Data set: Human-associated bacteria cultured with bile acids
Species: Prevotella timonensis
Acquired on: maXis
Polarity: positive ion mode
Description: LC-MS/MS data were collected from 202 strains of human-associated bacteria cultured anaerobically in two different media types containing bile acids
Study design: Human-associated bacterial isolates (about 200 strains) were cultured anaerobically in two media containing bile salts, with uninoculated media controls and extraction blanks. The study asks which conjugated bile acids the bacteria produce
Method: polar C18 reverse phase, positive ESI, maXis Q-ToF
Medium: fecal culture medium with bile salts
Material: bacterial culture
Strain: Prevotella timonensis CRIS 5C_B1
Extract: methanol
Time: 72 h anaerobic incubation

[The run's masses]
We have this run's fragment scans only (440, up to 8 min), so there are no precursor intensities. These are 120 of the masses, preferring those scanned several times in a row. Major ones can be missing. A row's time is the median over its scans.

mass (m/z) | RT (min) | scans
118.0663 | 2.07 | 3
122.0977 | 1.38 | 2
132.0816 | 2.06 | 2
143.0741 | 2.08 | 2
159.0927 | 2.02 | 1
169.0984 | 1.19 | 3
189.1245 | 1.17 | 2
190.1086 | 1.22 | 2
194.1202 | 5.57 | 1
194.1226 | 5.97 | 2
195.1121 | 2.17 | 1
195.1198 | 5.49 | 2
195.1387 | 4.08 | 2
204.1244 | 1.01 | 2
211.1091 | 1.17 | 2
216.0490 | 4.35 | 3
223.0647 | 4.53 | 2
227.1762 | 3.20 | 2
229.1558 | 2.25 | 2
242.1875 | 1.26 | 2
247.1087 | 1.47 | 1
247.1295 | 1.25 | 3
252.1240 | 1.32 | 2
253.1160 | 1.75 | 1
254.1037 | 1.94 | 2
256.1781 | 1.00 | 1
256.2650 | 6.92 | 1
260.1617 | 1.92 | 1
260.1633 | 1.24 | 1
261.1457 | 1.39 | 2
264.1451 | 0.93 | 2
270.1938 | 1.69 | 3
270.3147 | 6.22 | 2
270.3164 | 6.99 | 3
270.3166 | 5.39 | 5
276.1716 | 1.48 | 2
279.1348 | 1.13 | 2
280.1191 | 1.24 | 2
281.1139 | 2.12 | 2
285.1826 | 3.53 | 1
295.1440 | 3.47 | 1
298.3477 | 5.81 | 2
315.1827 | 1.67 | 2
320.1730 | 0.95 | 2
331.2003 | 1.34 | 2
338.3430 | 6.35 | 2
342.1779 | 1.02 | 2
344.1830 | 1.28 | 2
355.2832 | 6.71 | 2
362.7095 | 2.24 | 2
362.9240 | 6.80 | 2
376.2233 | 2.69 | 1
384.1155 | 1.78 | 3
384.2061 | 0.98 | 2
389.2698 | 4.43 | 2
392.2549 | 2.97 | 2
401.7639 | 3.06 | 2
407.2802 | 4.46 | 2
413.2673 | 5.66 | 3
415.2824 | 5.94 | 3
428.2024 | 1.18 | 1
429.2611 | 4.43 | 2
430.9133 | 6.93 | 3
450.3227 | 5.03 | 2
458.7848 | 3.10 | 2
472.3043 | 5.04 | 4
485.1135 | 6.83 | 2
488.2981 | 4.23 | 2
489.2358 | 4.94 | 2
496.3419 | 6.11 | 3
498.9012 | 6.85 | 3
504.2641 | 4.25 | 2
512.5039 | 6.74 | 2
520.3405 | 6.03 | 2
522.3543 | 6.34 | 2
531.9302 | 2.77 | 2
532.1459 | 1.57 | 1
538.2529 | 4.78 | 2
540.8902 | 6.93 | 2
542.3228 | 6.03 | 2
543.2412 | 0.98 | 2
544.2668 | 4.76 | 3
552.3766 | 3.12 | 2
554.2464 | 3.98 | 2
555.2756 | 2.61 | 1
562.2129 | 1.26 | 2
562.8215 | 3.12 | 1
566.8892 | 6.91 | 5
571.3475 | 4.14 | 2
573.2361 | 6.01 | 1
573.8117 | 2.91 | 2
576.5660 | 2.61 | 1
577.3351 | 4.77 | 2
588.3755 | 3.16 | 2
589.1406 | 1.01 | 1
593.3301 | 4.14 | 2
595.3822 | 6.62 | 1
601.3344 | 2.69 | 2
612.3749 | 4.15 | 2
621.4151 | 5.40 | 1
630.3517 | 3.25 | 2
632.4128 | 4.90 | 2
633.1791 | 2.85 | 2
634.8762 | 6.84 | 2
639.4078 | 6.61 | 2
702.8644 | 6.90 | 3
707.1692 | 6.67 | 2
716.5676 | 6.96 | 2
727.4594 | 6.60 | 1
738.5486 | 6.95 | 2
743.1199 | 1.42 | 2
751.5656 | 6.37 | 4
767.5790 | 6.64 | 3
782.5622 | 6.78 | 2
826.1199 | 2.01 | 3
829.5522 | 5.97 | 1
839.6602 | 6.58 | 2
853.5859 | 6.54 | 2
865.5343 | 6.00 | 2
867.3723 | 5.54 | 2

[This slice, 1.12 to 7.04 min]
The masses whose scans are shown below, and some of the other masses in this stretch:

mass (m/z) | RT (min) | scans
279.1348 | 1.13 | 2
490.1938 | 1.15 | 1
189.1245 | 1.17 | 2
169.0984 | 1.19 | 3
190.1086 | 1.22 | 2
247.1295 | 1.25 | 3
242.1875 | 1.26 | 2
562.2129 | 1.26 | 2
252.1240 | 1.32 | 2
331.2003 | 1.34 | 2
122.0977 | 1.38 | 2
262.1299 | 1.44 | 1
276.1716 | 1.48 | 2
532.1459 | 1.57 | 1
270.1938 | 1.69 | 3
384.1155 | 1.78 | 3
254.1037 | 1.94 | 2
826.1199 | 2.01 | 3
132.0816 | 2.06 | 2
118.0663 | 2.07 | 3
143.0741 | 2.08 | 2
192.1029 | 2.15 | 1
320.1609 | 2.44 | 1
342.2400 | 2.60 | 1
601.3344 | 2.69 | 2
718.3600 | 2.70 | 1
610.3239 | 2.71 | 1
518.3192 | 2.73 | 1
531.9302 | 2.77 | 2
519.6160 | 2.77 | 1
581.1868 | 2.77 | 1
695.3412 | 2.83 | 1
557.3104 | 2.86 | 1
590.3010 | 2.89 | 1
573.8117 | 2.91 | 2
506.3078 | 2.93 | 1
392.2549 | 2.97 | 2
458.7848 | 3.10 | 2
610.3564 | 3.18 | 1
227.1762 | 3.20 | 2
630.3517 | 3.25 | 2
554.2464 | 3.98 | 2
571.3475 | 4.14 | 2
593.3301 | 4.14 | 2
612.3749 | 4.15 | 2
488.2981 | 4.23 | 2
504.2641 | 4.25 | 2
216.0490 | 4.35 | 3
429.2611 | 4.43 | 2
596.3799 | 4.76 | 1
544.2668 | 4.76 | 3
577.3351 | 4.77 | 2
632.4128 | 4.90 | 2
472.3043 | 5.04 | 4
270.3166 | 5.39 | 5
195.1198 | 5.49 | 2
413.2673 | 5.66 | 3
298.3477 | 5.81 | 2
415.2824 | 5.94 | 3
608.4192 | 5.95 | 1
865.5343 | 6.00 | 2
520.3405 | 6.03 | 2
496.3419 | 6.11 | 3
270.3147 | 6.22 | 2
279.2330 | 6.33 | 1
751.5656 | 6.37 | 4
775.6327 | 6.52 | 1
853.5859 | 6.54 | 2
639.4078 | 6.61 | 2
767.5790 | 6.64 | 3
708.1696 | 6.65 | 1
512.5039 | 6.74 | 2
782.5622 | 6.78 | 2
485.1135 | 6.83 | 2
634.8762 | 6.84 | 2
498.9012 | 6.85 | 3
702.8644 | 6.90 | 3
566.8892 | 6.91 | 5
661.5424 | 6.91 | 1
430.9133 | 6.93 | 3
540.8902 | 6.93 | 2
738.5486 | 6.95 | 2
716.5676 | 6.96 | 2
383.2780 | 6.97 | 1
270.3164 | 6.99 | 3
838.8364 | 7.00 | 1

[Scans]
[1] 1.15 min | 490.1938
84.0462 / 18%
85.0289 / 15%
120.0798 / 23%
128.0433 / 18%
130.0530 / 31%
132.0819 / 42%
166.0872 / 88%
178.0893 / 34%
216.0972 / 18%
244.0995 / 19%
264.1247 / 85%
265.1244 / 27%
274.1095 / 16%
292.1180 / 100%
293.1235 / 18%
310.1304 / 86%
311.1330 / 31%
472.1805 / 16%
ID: C21H32NO12+; most likely C21H31NO12 as [M+H]+. No structure assigned.
Peak formulas, by exact mass:
  472.1805 C21H30NO11+
  310.1304 C15H20NO6+
  292.1180 C15H18NO5+
  265.1244 C18H17O2+
  264.1247 C14H18NO4+
  244.0995 C14H14NO3+
  178.0893 C10H12NO2+
  166.0872 C9H12NO2+
  132.0819 C9H10N+
  120.0798 C8H10N+
  85.0289 C4H5O2+
  84.0462 C4H6NO+
Chance of each structure for C21H31NO12 [M+H]+:
  O=C(O)C(Cc1ccccc1)NCC1(O)OCC(O)C(OC2OC(CO)C(O)C(O)C2O)C1O: 0.24
  O=C(O)C(Cc1ccccc1)NCC1(O)OC(CO)C(OC2OC(CO)C(O)C(O)C2O)C1O (in silico): 0.06
  something else: 0.70

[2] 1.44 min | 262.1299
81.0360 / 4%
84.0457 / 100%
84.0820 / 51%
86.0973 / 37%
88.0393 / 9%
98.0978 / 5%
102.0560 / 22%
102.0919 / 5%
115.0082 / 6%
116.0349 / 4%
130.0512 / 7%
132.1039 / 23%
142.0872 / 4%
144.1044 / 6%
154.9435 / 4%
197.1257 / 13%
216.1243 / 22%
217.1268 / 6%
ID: C11H20NO6+; most likely C11H19NO6 as [M+H]+. No structure assigned. Class: Carboxylic acids and derivatives.
Peak formulas, by exact mass:
  216.1243 C10H18NO4+
  144.1044 C7H14NO2+
  132.1039 C6H14NO2+
  130.0512 C5H8NO3+
  102.0919 C5H12NO+
  102.0560 C4H8NO2+
  98.0978 C6H12N+
  88.0393 C3H6NO2+
  86.0973 C5H12N+
  84.0820 C5H10N+
  84.0457 C4H6NO+

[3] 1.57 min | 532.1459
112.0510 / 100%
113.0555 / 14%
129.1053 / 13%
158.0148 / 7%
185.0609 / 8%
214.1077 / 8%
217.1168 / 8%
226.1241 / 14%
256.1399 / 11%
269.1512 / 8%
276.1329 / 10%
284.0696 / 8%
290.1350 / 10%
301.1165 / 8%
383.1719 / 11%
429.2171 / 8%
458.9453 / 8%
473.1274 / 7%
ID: Ion formula probably C19H27N5O11P+.
Chance of each structure for C19H26N5O11P [M+H]+:
  Cc1cn(C2CC(OP(=O)(O)OCC3OC(n4ccc(N)nc4=O)CC3O)C(CO)O2)c(=O)[nH]c1=O: 0.40
  Cc1cn(C2CC(O)C(COP(=O)(O)OC3CC(n4ccc(N)nc4=O)OC3CO)O2)c(=O)[nH]c1=O: 0.06
  something else: 0.54

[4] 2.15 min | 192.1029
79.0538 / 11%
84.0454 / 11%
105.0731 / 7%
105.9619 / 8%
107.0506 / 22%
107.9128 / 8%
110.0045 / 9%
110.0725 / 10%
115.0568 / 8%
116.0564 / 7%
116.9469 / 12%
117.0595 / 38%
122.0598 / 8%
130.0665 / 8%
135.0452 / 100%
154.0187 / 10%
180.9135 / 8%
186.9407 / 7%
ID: Composition C11H14NO2+; not identified further.
Peak formulas, by exact mass:
  135.0452 C8H7O2+
  130.0665 C9H8N+
  122.0598 C7H8NO+
  115.0568 C9H7+
  107.0506 C7H7O+
  84.0454 C4H6NO+
  79.0538 C6H7+

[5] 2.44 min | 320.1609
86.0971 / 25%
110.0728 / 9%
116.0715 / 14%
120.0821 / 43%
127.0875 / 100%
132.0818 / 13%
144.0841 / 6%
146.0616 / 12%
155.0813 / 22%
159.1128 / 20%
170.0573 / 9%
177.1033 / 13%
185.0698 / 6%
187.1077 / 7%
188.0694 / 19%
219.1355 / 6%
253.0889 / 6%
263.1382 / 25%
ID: C16H22N3O4+; most likely C16H21N3O4 as [M+H]+. No structure assigned.
Peak formulas, by exact mass:
  263.1382 C14H19N2O3+
  188.0694 C6H10N3O4+
  187.1077 C8H15N2O3+
  177.1033 C10H13N2O+
  170.0573 C6H8N3O3+
  159.1128 C7H15N2O2+
  155.0813 C7H11N2O2+
  146.0616 C9H8NO+
  132.0818 C9H10N+
  127.0875 C6H11N2O+
  120.0821 C8H10N+
  116.0715 C5H10NO2+
  110.0728 C5H8N3+
  86.0971 C5H12N+
Chance of each structure for C16H21N3O4 [M+H]+:
  Gly-Phe-Pro, NCC(=O)NC(Cc1ccccc1)C(=O)N1CCCC1C(=O)O: 0.11
  Gly-Pro-Phe, NCC(=O)N1CCCC1C(=O)NC(Cc1ccccc1)C(=O)O: 0.05
  something else: 0.84

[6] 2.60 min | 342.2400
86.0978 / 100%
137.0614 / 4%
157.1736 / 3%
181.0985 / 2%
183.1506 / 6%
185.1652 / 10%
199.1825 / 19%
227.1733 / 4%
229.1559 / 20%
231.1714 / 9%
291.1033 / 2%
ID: C17H32N3O4+; most likely C17H31N3O4 as [M+H]+. No structure assigned.
Peak formulas, by exact mass:
  231.1714 C11H23N2O3+
  229.1559 C11H21N2O3+
  199.1825 C11H23N2O+
  185.1652 C10H21N2O+
  183.1506 C10H19N2O+
  86.0978 C5H12N+

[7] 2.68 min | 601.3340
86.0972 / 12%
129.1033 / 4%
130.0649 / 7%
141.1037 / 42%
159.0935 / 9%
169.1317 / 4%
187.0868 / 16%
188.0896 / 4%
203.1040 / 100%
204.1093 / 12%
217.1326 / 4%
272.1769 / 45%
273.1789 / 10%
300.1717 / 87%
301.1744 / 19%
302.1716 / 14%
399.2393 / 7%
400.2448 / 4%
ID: C30H45N6O7+; most likely C30H44N6O7 as [M+H]+. No structure assigned. Class: Polypeptides.
Peak formulas, by exact mass:
  272.1769 C16H22N3O+
  187.0868 C11H11N2O+
  159.0935 C10H11N2+
  141.1037 C7H13N2O+
  130.0649 C9H8N+
  86.0972 C5H12N+
Chance of each structure for C30H44N6O7 [M+H]+:
  CC(C)CC(N)C(=O)NC(Cc1c[nH]c2ccccc12)C(=O)NC(C(=O)N1CCCC1C(=O)NC(CO)C(=O)O)C(C)C (in silico): 0.15
  CCC(C)C(N)C(=O)NC(Cc1c[nH]c2ccccc12)C(=O)NC(C(=O)N1CCCC1C(=O)NC(CO)C(=O)O)C(C)C (in silico): 0.05
  something else: 0.80

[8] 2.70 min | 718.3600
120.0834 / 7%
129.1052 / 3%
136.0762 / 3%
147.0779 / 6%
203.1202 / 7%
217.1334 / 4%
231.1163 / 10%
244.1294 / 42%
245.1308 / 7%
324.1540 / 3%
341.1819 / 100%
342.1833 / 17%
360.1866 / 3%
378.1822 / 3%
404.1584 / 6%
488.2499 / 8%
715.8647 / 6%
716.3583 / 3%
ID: Ion formula probably C34H52N7O8S+.
Peak formulas, by exact mass:
  147.0779 C5H11N2O3+

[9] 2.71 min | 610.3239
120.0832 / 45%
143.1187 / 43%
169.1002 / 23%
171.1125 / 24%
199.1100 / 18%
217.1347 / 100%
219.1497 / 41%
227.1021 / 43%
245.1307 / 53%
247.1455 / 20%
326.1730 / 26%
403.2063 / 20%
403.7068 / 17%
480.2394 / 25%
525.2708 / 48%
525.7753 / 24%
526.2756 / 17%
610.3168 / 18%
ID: Ion formula probably C32H44N5O7+. This ion alone may not settle the call.
Peak formulas, by exact mass:
  525.2708 C28H37N4O6+
  326.1730 C15H24N3O5+
  247.1455 C14H19N2O2+
  245.1307 C14H17N2O2+
  219.1497 C13H19N2O+
  217.1347 C13H17N2O+
  199.1100 C9H15N2O3+
  143.1187 C7H15N2O+
  120.0832 C8H10N+

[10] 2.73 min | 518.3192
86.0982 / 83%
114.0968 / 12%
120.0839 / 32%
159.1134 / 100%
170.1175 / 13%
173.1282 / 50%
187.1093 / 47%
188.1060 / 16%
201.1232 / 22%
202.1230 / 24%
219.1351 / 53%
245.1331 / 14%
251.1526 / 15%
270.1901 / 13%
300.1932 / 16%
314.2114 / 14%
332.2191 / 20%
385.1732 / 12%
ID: C23H44N5O8+; most likely C23H43N5O8 as [M+H]+. No structure assigned. This scan alone may not settle the call.
Peak formulas, by exact mass:
  332.2191 C15H30N3O5+
  270.1901 C18H24NO+
  245.1331 C19H17+
  219.1351 C9H19N2O4+
  202.1230 C13H16NO+
  187.1093 C8H15N2O3+
  170.1175 C9H16NO2+
  159.1134 C7H15N2O2+
  86.0982 C5H12N+

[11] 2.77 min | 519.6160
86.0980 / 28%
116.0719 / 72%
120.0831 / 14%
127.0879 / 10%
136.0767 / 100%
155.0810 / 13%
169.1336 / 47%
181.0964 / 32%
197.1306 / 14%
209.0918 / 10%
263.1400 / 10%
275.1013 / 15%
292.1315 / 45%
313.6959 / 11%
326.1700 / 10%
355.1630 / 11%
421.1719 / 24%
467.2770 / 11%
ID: Small ions: 116.0719 C5H10NO2+, 86.0980 C5H12N+. Possible markers: 86.0980 (leucine or isoleucine immonium).

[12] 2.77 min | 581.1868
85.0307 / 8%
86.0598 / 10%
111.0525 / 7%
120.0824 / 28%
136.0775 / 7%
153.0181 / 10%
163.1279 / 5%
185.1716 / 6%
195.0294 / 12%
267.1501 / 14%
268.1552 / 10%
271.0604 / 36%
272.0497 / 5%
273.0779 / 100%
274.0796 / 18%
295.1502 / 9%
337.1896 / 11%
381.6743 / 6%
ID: Small ions: 86.0598 C4H8NO+, 85.0307 C4H5O2+.

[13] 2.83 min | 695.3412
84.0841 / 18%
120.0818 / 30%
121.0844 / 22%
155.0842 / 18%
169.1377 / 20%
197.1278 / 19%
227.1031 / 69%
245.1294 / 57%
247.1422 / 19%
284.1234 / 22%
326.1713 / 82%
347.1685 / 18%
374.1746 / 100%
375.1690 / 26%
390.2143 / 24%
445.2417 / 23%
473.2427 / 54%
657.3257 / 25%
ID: Ion formula probably C33H48N6NaO9+. This ion alone may not settle the call.
Peak formulas, by exact mass:
  120.0818 C8H10N+

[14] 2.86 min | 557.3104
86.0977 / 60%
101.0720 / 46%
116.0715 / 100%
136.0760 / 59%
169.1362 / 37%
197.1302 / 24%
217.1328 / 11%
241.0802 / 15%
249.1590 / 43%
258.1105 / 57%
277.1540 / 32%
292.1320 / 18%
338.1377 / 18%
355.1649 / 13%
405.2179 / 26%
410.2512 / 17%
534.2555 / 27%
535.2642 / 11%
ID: Small ions: 116.0715 C5H10NO2+, 101.0720 C4H9N2O+, 86.0977 C5H12N+. Possible markers: 86.0977 (leucine or isoleucine immonium).

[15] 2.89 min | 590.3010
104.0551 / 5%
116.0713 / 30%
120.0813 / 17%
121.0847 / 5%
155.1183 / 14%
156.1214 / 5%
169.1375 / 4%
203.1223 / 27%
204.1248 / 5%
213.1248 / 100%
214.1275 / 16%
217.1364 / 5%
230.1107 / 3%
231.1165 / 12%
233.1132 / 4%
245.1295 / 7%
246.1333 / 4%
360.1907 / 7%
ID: C29H44N5O6S+; most likely C29H43N5O6S as [M+H]+. No structure assigned. Class: Polypeptides.
Peak formulas, by exact mass:
  245.1295 C14H17N2O2+
  213.1248 C10H17N2O3+
  203.1223 C9H19N2OS+
  155.1183 C8H15N2O+
  120.0813 C8H10N+
  116.0713 C5H10NO2+
  104.0551 C4H10NS+
Chance of each structure for C29H43N5O6S [M+H]+:
  CSCCC(NC(=O)C(N)C(C)C)C(=O)NC(Cc1ccccc1)C(=O)N1CCCC1C(=O)N1CCCC1C(=O)O (in silico): 0.20
  something else: 0.80

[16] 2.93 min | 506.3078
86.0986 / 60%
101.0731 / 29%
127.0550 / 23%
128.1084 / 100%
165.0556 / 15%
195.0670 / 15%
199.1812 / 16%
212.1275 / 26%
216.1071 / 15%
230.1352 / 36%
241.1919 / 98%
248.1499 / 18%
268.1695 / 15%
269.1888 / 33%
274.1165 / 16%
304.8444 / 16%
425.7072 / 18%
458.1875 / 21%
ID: Small ions: 101.0731 C4H9N2O+, 86.0986 C5H12N+. Possible markers: 86.0986 (leucine or isoleucine immonium).

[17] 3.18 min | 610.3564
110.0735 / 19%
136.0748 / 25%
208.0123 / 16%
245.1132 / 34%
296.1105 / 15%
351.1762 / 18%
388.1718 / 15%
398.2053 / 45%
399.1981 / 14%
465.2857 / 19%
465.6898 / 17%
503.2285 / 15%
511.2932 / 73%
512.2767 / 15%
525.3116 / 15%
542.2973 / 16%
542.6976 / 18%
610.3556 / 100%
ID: Ion formula probably C31H49N5NaO6+. This ion alone may not settle the call.
Peak formulas, by exact mass:
  610.3556 C31H49N5NaO6+ (precursor)
  542.2973 C26H41N5NaO6+
  388.1718 C19H27NNaO6+

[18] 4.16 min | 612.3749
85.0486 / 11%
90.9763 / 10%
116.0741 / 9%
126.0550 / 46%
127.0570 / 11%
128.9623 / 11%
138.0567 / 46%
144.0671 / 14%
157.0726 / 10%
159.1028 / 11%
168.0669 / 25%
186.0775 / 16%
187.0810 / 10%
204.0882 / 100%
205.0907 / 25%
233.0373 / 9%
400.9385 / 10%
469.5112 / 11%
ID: Ion formula probably C32H54NO10+.
Peak formulas, by exact mass:
  204.0882 C8H14NO5+
  186.0775 C8H12NO4+
  168.0669 C8H10NO3+
  159.1028 C8H15O3+
  144.0671 C6H10NO3+
  138.0567 C7H8NO2+
  126.0550 C6H8NO2+
Chance of each structure for C32H53NO10 [M+H]+:
  CC(=O)NC1C(OC2CCC3(C)C(C2)C(O)C(O)C2C4CCC(C(C)CCC(=O)O)C4(C)CCC23)OC(CO)C(O)C1O: 0.15
  CC(=O)NC1C(OC2CCC3(C)C(C2)CC(O)C2C3CC(O)C3(C)C(C(C)CCC(=O)O)CCC23)OC(CO)C(O)C1O: 0.06
  something else: 0.79

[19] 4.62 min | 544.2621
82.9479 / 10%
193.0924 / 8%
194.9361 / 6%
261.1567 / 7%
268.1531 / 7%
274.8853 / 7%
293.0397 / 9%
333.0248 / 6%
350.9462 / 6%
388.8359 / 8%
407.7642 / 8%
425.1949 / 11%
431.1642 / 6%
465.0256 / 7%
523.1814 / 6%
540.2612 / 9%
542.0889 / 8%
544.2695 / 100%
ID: Ion formula probably C31H39NNaO6+. This scan alone may not settle the call.

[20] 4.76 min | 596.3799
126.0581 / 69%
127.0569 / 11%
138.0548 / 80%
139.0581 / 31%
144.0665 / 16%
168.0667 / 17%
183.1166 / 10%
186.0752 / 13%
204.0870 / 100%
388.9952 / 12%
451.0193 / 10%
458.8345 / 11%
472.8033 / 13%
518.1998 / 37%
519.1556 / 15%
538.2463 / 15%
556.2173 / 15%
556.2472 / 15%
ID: Ion formula probably C32H54NO9+.
Peak formulas, by exact mass:
  204.0870 C8H14NO5+
  186.0752 C8H12NO4+
  183.1166 C14H15+
  168.0667 C8H10NO3+
  144.0665 C6H10NO3+
  138.0548 C7H8NO2+
  127.0569 C10H7+
Chance of each structure for C32H53NO9 [M+H]+:
  CC(=O)NC1C(OC2CCC3(C)C(C2)CC(O)C2C3CCC3(C)C(C(C)CCC(=O)O)CCC23)OC(CO)C(O)C1O: 0.34
  CC(=O)NC1C(OC2CCC3(C)C(CCC4C3CC(O)C3(C)C(C(C)CCC(=O)O)CCC43)C2)OC(CO)C(O)C1O: 0.15
  CC(=O)NC1C(OC2CC3C4CCC(C(C)CCC(=O)O)C4(C)CCC3C3(C)CCC(O)CC23)OC(CO)C(O)C1O: 0.08
  CC(=O)NC1C(OC2CC3CC(O)CCC3(C)C3CCC4(C)C(C(C)CCC(=O)O)CCC4C23)OC(CO)C(O)C1O: 0.07
  CC(=O)NC1C(OC2CCC3(C)C(C2)C(O)CC2C4CCC(C(C)CCC(=O)O)C4(C)CCC23)OC(CO)C(O)C1O: 0.06
  something else: 0.30

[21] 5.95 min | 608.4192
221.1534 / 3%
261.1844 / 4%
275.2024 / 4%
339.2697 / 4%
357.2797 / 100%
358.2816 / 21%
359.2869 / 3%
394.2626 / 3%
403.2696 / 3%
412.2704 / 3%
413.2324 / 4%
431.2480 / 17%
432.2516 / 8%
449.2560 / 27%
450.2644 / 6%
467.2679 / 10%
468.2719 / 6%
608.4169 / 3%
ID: Not annotated.

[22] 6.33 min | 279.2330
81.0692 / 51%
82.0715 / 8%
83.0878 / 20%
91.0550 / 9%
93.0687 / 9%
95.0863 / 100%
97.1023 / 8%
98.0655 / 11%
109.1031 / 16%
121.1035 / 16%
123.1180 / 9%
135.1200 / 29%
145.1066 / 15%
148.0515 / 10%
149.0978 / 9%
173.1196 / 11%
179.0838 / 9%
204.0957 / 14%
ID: Composition C18H31O2+; not identified further.
Peak formulas, by exact mass:
  149.0978 C10H13O+
  123.1180 C9H15+
  121.1035 C9H13+
  109.1031 C8H13+
  97.1023 C7H13+
  95.0863 C7H11+
  93.0687 C7H9+
  91.0550 C7H7+
  83.0878 C6H11+
  81.0692 C6H9+

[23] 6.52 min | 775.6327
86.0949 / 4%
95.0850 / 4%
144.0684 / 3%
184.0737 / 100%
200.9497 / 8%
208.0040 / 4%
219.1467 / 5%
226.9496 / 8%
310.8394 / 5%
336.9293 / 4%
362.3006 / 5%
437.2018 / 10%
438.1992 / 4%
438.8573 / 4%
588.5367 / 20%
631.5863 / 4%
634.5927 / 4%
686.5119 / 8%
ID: Ion formula probably C43H88N2O7P+.
Peak formulas, by exact mass:
  184.0737 C5H15NO4P+

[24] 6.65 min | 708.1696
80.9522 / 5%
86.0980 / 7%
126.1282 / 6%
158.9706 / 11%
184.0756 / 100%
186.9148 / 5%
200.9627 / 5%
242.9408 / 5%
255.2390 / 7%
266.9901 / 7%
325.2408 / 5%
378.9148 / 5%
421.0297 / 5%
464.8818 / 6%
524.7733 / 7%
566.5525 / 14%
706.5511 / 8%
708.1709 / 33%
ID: Small ions: 126.1282 C8H16N+, 86.0980 C5H12N+.

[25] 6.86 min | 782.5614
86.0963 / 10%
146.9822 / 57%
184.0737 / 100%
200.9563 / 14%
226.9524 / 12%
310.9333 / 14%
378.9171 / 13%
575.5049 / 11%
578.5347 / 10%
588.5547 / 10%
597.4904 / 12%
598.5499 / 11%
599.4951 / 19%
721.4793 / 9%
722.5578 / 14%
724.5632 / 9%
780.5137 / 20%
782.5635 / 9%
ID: Ion formula probably C42H82NNaO8P+. This scan alone may not settle the call.
Peak formulas, by exact mass:
  782.5635 C42H82NNaO8P+ (precursor)
  200.9563 C4H3NaO6P+
  146.9822 C2H5NaO4P+
  86.0963 C5H12N+

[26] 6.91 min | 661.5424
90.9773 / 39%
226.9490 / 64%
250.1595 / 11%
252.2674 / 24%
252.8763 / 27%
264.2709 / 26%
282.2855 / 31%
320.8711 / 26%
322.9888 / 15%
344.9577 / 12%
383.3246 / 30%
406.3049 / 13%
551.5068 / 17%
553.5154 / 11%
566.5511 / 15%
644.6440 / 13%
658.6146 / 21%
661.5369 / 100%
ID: Ion formula probably C36H73N2O8+. This scan alone may not settle the call. Some main peaks are unassigned, so the spectrum may be mixed.

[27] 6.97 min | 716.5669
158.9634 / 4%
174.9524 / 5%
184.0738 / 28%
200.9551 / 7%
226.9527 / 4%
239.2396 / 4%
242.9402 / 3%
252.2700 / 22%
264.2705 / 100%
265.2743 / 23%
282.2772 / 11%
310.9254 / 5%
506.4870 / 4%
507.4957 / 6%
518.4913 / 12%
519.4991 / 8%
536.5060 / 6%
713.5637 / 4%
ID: C40H77NO9, [M+H]+: HexCer 34:1;O3 or an isomer (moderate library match).
Peak formulas, by exact mass:
  536.5060 C34H66NO3+
  518.4913 C34H64NO2+
  264.2705 C18H34N+
  252.2700 C17H34N+

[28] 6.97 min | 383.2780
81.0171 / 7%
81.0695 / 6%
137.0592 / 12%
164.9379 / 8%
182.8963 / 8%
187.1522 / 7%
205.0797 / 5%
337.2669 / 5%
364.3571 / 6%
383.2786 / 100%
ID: Ion formula probably C22H39O5+. This scan alone may not settle the call.

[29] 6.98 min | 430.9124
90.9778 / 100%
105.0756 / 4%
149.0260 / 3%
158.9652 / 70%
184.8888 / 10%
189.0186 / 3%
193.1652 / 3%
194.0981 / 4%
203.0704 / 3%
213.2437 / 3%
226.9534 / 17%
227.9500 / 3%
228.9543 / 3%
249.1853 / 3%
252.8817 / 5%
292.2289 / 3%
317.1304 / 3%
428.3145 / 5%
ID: Reads as salt cluster ion.

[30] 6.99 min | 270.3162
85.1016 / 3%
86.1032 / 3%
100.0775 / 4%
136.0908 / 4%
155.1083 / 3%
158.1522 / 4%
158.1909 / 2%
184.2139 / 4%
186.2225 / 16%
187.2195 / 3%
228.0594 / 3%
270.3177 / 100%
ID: Composition C18H40N+; not identified further.

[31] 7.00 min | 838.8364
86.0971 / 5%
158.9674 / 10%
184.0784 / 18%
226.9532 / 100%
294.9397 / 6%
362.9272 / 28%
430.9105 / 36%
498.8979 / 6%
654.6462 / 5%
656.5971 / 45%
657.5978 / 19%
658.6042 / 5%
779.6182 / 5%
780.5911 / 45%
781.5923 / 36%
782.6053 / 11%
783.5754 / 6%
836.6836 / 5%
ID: Reads as salt cluster ion. This scan alone may not settle the call.

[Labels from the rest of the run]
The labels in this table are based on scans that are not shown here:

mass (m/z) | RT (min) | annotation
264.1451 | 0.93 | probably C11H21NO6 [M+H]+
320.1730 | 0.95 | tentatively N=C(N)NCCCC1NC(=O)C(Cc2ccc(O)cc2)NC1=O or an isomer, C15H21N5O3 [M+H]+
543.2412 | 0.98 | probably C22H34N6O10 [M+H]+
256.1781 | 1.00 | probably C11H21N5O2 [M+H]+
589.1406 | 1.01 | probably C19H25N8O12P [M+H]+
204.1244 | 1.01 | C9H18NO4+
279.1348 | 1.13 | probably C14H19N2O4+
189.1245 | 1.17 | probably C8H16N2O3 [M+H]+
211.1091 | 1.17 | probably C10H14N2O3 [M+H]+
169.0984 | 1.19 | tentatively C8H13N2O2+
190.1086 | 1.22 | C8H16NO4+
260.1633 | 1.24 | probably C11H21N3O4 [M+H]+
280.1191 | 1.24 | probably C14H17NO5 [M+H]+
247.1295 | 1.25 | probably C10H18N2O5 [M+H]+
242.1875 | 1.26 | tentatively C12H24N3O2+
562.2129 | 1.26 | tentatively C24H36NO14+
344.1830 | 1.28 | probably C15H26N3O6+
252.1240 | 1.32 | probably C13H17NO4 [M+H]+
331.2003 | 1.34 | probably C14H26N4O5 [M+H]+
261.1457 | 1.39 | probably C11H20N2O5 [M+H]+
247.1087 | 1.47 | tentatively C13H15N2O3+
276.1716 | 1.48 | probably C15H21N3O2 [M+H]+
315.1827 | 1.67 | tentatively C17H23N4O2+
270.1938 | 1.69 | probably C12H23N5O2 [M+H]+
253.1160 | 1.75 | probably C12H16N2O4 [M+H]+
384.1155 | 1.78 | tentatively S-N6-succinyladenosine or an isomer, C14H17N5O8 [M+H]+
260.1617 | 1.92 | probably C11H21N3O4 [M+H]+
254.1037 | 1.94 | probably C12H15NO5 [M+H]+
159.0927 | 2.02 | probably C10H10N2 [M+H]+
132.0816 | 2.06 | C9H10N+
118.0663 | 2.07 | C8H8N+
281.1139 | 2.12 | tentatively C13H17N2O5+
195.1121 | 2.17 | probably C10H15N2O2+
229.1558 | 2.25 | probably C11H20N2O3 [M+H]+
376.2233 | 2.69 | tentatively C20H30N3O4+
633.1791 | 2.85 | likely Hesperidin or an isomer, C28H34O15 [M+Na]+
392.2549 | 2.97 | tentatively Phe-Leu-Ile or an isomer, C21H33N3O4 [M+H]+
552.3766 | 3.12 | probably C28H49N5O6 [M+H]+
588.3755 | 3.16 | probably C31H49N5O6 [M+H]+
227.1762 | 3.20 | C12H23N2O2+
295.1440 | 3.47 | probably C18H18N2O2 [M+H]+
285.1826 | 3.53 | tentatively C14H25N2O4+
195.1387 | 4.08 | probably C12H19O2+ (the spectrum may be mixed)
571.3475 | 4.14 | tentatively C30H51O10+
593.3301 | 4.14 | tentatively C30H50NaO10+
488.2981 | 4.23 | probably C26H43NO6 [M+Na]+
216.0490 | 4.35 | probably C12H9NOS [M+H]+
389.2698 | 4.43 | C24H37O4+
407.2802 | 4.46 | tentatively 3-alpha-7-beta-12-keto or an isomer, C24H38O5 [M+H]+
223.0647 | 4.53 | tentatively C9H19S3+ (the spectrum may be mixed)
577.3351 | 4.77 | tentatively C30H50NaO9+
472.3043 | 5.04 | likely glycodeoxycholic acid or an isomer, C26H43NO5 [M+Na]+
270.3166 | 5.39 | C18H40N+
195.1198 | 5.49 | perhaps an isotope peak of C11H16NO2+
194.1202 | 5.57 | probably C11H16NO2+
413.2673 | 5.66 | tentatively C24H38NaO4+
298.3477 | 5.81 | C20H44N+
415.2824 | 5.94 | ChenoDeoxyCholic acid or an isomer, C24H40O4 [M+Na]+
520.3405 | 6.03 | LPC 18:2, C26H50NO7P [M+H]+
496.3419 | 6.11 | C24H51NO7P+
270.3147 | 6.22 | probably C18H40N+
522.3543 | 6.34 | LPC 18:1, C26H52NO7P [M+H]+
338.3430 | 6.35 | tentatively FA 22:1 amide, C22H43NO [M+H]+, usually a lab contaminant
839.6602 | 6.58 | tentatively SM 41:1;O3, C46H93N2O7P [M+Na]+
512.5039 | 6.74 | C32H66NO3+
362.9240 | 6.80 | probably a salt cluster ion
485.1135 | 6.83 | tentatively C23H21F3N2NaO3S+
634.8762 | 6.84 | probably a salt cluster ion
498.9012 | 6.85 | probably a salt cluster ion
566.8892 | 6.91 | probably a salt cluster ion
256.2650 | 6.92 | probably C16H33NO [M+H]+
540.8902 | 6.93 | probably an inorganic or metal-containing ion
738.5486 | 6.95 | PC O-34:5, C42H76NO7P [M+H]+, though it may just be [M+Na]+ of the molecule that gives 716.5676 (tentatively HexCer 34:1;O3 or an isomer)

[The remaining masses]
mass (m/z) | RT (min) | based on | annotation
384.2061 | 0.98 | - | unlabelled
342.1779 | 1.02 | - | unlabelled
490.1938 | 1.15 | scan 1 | probably C21H31NO12 [M+H]+
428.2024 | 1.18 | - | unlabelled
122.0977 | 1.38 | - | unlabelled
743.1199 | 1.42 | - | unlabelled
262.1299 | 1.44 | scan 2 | probably C11H19NO6 [M+H]+
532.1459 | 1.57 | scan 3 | tentatively C19H27N5O11P+
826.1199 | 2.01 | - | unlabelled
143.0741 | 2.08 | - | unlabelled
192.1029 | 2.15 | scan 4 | C11H14NO2+
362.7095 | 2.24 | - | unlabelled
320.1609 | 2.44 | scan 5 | probably C16H21N3O4 [M+H]+
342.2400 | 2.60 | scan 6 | probably C17H31N3O4 [M+H]+
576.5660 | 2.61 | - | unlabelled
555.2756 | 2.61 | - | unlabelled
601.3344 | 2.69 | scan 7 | probably C30H44N6O7 [M+H]+
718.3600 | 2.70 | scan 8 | tentatively C34H52N7O8S+
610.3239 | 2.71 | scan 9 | tentatively C32H44N5O7+
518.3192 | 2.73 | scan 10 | probably C23H43N5O8 [M+H]+
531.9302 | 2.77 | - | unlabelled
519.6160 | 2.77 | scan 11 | unlabelled
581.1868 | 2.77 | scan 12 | unlabelled
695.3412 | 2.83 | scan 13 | tentatively C33H48N6NaO9+
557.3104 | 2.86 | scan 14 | unlabelled
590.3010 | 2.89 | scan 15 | probably C29H43N5O6S [M+H]+
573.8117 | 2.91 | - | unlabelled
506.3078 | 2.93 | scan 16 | unlabelled
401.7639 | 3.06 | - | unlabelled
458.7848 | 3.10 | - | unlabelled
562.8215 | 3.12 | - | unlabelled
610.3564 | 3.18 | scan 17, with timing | probably [M+Na]+ of the molecule that gives 588.3755 (C31H49N5O6)
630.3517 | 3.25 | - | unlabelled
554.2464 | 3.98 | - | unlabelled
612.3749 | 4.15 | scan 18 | tentatively C32H54NO10+
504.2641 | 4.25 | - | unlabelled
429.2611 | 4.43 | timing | probably [M+Na]+ of the molecule that gives 407.2802 (tentatively 3-alpha-7-beta-12-keto or an isomer)
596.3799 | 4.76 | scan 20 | tentatively C32H54NO9+
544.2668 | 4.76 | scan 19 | tentatively C31H39NNaO6+
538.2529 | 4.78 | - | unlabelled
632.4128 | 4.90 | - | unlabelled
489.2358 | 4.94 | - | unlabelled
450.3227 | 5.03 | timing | probably [M+H]+ of the molecule that gives 472.3043 (likely glycodeoxycholic acid or an isomer)
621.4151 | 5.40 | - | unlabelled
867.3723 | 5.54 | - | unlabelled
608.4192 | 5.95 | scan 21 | unlabelled
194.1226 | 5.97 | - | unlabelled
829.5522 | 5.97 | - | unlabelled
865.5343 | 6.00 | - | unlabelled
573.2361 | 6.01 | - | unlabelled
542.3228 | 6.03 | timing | probably [M+Na]+ of the molecule that gives 520.3405 (LPC 18:2)
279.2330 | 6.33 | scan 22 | C18H31O2+
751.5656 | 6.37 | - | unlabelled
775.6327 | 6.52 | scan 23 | tentatively C43H88N2O7P+
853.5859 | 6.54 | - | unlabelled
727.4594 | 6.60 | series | probably an ethoxylated polymer, in a series 44.026 Da apart in neutral mass
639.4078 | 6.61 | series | probably an ethoxylated polymer, in a series 44.026 Da apart in neutral mass
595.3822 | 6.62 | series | probably an ethoxylated polymer, in a series 44.026 Da apart in neutral mass
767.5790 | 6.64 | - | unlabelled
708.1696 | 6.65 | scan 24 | unlabelled
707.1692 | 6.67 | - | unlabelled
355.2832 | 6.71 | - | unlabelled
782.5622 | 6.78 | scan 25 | tentatively C42H82NNaO8P+
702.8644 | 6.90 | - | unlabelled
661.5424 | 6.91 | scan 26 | tentatively C36H73N2O8+ (the spectrum may be mixed)
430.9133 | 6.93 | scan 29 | probably a salt cluster ion
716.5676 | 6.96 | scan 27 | tentatively HexCer 34:1;O3 or an isomer, C40H77NO9 [M+H]+
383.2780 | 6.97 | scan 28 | tentatively C22H39O5+
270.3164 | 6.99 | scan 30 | probably C18H40N+
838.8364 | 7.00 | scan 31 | probably a salt cluster ion

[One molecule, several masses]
- At 3.16 min, 2 masses probably come from one molecule, C31H49N5O6: 588.3755 [M+H]+ and 610.3564 [M+Na]+.
- At 4.46 min, 2 masses probably come from one molecule, tentatively 3-alpha-7-beta-12-keto or an isomer (C24H38O5): 407.2802 [M+H]+ and 429.2611 [M+Na]+.
- At 5.04 min, 2 masses probably come from one molecule, likely glycodeoxycholic acid or an isomer (C26H43NO5): 472.3043 [M+Na]+ and 450.3227 [M+H]+.
- At 6.03 min, 2 masses probably come from one molecule, LPC 18:2 (C26H50NO7P): 520.3405 [M+H]+ and 542.3228 [M+Na]+.